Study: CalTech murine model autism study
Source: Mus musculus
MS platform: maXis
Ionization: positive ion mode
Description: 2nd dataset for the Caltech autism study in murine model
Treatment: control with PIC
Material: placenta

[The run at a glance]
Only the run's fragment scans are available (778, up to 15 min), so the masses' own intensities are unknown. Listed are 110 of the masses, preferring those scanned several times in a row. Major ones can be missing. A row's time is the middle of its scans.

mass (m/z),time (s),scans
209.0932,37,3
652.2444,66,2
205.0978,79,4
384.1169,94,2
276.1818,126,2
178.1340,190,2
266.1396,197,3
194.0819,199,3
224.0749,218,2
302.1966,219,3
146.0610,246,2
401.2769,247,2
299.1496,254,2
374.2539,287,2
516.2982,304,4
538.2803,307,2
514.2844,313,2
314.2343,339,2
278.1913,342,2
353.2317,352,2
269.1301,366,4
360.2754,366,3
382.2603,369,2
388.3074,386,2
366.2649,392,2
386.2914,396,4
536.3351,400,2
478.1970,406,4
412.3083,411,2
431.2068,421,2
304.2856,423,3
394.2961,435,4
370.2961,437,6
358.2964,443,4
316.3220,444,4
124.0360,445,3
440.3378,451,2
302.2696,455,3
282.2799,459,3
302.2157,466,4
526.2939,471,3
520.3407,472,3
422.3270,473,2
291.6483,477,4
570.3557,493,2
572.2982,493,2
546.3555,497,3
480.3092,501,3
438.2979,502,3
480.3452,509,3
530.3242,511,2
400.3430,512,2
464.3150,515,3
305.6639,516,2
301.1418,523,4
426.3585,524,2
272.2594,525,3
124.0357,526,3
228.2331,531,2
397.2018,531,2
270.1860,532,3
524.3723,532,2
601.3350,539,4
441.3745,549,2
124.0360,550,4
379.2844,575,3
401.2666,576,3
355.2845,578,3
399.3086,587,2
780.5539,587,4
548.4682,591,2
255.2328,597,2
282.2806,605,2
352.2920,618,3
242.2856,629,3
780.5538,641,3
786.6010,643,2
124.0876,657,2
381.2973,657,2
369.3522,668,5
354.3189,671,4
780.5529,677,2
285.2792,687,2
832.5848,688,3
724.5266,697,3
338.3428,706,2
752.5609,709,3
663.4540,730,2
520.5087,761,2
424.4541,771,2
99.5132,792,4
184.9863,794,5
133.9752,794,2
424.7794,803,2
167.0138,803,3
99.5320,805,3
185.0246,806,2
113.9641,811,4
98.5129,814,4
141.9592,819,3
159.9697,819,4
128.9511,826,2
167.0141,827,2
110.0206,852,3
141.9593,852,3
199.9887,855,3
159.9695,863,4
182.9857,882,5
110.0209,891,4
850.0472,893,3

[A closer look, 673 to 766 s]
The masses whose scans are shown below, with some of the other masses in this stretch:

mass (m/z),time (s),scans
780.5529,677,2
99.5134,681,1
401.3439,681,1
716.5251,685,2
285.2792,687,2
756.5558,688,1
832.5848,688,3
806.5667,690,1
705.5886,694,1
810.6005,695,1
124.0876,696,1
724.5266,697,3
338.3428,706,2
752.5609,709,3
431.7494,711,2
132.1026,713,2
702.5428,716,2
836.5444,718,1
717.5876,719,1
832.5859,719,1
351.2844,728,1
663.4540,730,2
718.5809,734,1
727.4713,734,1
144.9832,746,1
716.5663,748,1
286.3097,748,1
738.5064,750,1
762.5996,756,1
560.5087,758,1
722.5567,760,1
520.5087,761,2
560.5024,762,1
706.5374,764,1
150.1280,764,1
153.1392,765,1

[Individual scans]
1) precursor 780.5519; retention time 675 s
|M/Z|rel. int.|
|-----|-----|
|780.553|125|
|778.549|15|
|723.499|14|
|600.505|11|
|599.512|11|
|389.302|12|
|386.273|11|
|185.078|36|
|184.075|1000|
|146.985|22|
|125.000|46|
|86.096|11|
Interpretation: Ion C44H79NO8P+, likely [M+H]+ of C44H78NO8P; structure open. Estimated probability 0.99.
Fragment ions:
  125.000 = C2H6O4P+
  184.075 = C5H15NO4P+

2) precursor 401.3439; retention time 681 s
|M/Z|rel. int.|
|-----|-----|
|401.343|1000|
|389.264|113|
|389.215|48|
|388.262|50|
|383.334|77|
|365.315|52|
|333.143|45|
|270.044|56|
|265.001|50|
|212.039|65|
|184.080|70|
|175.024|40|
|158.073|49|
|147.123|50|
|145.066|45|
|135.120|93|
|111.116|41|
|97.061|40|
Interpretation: Composition C27H45O2+; not identified further. This scan alone may not settle the call.

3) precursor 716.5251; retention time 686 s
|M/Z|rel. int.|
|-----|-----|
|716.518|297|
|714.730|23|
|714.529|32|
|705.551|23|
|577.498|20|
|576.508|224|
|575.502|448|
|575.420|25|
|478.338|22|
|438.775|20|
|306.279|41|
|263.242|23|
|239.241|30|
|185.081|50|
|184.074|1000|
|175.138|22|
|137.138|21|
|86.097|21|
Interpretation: Composition C39H75NO8P+; not identified further. Estimated probability 1.00. Class: Glycerophospholipids.
Fragment ions:
  184.074 = C5H15NO4P+
  185.081 = C9H13O4+
  306.279 = C20H36NO+
  716.518 = C39H75NO8P+ precursor

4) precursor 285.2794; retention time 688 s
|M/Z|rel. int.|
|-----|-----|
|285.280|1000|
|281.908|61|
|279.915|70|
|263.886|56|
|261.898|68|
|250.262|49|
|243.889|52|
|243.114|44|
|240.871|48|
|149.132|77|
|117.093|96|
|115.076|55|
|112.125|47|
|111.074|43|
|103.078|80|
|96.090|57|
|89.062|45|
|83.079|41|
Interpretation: Ion formula probably C18H37O2+.

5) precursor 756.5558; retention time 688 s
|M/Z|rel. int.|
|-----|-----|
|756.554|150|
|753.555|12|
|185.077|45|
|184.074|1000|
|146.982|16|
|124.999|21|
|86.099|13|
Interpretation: phosphatidylcholine; PC 34:3; C42H78NO8P; [M+H]+.
Fragment ions:
  184.074 = C5H15NO4P+

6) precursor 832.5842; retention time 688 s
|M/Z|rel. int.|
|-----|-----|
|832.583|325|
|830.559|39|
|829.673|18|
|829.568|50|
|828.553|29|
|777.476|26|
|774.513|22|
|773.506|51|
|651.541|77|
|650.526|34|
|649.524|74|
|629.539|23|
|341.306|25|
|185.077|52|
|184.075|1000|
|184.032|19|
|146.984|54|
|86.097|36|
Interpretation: Ion C48H83NO8P+, likely [M+H]+ of C48H82NO8P; structure open. Estimated probability 0.94. Class: Glycerophospholipids.
Fragment ions:
  146.984 = C4H4O4P+
  184.075 = C5H15NO4P+
  832.583 = C48H83NO8P+ precursor

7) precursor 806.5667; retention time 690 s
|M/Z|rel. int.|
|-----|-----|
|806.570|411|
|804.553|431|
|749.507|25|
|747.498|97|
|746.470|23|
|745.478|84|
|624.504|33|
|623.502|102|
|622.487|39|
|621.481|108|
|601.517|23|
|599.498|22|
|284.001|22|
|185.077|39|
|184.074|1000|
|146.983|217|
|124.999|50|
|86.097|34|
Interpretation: Ion C46H81NO8P+, likely [M+H]+ of C46H80NO8P; structure open. Estimated probability 0.93. Class: Glycerophospholipids.
Fragment ions:
  184.074 = C5H15NO4P+
  621.481 = C40H63NO4+•
  747.498 = C43H72O8P+ loss of C3H9N
  806.570 = C46H81NO8P+ precursor

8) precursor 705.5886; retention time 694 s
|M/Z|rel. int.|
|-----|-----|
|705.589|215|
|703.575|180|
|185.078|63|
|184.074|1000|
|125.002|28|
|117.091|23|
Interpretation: Level 3: SM 34:0;O2 | C39H81N2O6P | [M+H]+.
Fragment ions:
  184.074 = C5H15NO4P+
  705.589 = C39H82N2O6P+ precursor

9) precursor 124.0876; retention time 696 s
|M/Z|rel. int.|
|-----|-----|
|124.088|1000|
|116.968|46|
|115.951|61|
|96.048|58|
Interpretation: Ion formula probably C6H10N3+. This scan alone may not settle the call.

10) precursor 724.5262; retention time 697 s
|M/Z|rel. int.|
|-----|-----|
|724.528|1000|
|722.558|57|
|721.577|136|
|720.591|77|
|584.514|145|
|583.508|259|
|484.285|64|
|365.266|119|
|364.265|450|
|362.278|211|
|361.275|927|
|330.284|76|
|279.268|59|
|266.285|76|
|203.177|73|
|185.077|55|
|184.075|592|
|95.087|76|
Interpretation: Composition C41H75NO7P+; not identified further. Estimated probability 0.99.
Fragment ions:
  95.087 = C7H11+
  184.075 = C5H15NO4P+
  266.285 = C18H36N+
  279.268 = C19H35O+
  361.275 = C23H37O3+
  484.285 = C25H43NO6P+
  583.508 = C39H67O3+
  724.528 = C41H75NO7P+ precursor

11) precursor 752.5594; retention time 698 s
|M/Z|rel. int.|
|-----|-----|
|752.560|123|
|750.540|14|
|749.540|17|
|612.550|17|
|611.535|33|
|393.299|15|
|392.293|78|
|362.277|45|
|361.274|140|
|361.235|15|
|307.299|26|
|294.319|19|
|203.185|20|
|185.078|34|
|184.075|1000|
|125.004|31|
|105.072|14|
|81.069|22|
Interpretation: Composition C43H79NO7P+; not identified further. Estimated probability 0.95.
Fragment ions:
  184.075 = C5H15NO4P+
  361.274 = C23H37O3+
  392.293 = C20H43NO4P+
  752.560 = C43H79NO7P+ precursor

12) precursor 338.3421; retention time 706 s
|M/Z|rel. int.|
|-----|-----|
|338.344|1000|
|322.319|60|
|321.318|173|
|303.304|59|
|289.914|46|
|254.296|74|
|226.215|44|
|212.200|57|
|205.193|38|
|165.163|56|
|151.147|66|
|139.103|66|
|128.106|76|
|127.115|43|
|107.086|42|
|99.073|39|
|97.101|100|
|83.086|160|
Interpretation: Composition C22H44NO+; not identified further.

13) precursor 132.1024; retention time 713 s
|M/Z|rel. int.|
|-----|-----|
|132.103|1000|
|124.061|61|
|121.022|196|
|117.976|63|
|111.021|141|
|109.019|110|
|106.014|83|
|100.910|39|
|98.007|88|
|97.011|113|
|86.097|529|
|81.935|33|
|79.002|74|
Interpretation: Ion C6H14NO2+, likely [M+H]+ of C6H13NO2; structure open.

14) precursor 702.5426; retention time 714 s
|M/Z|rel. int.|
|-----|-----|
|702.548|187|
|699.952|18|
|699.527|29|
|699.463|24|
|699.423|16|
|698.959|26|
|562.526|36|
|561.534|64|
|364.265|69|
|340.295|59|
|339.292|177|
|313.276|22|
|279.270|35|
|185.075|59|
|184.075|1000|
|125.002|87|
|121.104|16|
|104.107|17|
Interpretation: Composition C39H77NO7P+; not identified further. Estimated probability 0.96.
Fragment ions:
  184.075 = C5H15NO4P+
  339.292 = C21H39O3+
  702.548 = C39H77NO7P+ precursor

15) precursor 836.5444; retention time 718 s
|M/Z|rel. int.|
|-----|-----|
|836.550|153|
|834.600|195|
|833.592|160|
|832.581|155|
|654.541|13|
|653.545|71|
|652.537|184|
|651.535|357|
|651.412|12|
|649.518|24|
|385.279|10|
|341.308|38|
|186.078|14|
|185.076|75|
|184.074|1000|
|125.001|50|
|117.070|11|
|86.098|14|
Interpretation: Lipid: PS 40:6 (C46H78NO10P, [M+H]+).

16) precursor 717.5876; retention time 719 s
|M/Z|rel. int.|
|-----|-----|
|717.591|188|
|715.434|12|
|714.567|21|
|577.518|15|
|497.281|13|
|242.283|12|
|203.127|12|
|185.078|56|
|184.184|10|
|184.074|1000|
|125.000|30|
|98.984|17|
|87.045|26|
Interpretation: Lipid: SM 35:1;O2 (C40H81N2O6P, [M+H]+).
Fragment ions:
  184.074 = C5H15NO4P+
  717.591 = C40H82N2O6P+ precursor

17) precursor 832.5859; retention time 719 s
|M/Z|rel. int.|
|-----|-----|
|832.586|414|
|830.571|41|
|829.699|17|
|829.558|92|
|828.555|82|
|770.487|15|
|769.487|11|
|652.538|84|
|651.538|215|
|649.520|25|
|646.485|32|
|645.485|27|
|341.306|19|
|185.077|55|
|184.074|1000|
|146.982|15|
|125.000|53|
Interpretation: Level 3: PC 40:7 | C48H82NO8P | [M+H]+. Only the total of carbons and double bonds is known.
Fragment ions:
  125.000 = C2H6O4P+
  184.074 = C5H15NO4P+
  832.586 = C48H83NO8P+ precursor

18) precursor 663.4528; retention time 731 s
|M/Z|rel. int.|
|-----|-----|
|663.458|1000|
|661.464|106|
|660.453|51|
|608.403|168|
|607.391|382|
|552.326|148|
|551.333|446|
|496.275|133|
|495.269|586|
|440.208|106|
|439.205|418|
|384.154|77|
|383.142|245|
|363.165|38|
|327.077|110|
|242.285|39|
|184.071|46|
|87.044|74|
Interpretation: [M+H]+ of C42H63O4P. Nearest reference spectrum Tris(2,4-di-tert-butylphenyl)phosphate, CC(C)(C)c1ccc(OP(=O)(Oc2ccc(C(C)(C)C)cc2C(C)(C)C)Oc2ccc(C(C)(C)C)cc2C(C)(C)C)c(C(C)(C)C)c1; the fit is partial, so an isomer is as likely.
Fragment ions:
  383.142 = C22H24O4P+
  439.205 = C26H32O4P+
  495.269 = C30H40O4P+
  551.333 = C34H48O4P+
  607.391 = C38H56O4P+ loss of C4H8
  663.458 = C42H64O4P+ precursor

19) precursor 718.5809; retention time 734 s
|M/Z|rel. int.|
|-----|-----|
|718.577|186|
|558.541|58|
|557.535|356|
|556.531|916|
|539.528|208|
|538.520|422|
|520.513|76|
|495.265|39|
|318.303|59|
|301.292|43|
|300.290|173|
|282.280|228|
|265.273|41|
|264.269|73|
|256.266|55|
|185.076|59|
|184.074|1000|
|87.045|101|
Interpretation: Precursor loses C6H10O5 to 556.531, C6H12O6 to 538.520. Small ions: 87.045 C4H7O2+.

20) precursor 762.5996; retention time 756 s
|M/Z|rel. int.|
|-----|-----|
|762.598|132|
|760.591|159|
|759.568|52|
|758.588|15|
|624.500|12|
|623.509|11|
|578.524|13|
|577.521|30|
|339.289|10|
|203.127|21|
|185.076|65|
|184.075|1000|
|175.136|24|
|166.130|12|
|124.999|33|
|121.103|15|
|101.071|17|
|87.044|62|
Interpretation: PC 34:0, C42H84NO8P, [M+H]+; phosphatidylcholine by its class-specific fragments. Sum composition; the individual chains are not resolved.
Fragment ions:
  87.044 = C4H7O2+
  184.075 = C5H15NO4P+
  762.598 = C42H85NO8P+ precursor

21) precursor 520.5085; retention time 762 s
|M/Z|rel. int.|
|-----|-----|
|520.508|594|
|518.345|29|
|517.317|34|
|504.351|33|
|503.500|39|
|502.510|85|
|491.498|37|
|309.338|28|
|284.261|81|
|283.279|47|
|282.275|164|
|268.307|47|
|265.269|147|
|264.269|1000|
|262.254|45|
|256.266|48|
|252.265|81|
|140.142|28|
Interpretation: Level 3: Cer 18:1;O2/16:0 | C34H67NO3 | [M+H-H2O]+.
Fragment ions:
  256.266 = C16H34NO+
  262.254 = C18H32N+
  264.269 = C18H34N+
  284.261 = C17H34NO2+
  520.508 = C34H66NO2+ precursor

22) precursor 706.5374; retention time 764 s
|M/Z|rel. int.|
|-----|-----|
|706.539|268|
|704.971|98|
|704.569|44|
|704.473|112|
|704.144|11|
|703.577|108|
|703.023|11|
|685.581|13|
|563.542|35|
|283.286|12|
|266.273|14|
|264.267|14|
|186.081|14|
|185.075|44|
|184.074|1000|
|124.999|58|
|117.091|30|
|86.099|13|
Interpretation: Level 3: PC 30:0 | C38H76NO8P | [M+H]+.
Fragment ions:
  124.999 = C2H6O4P+
  184.074 = C5H15NO4P+
  706.539 = C38H77NO8P+ precursor

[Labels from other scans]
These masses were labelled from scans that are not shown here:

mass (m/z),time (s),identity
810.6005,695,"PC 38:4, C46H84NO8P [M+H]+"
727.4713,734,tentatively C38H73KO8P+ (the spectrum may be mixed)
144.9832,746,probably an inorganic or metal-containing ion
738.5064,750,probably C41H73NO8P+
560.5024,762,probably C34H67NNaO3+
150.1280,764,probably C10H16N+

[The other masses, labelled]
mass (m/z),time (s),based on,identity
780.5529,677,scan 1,probably C44H78NO8P [M+H]+
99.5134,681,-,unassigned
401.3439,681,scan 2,probably C27H45O2+
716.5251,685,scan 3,C39H75NO8P+
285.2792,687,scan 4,tentatively C18H37O2+
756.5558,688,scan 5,"PC 34:3, C42H78NO8P [M+H]+"
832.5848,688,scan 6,probably C48H82NO8P [M+H]+
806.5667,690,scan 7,probably C46H80NO8P [M+H]+
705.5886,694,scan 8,"SM 34:0;O2, C39H81N2O6P [M+H]+"
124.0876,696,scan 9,tentatively C6H10N3+
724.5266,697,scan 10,C41H75NO7P+
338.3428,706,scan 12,probably C22H44NO+
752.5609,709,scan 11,C43H79NO7P+
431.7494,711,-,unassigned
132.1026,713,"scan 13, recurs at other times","probably C6H13NO2 [M+H]+ (perhaps background, or a peak's tail)"
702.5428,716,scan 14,C39H77NO7P+
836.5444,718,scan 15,"PS 40:6, C46H78NO10P [M+H]+"
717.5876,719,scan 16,"SM 35:1;O2, C40H81N2O6P [M+H]+"
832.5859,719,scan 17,"PC 40:7, C48H82NO8P [M+H]+"
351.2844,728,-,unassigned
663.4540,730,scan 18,"tentatively Tris(2,4-di-tert-butylphenyl)phosphate or an isomer, C42H63O4P [M+H]+, usually a lab contaminant"
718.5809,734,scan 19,unassigned
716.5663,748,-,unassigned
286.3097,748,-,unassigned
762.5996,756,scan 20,"PC 34:0, C42H84NO8P [M+H]+"
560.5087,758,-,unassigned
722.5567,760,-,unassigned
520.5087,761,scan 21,"Cer 18:1;O2/16:0, C34H67NO3 [M+H-H2O]+"
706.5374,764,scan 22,"PC 30:0, C38H76NO8P [M+H]+"
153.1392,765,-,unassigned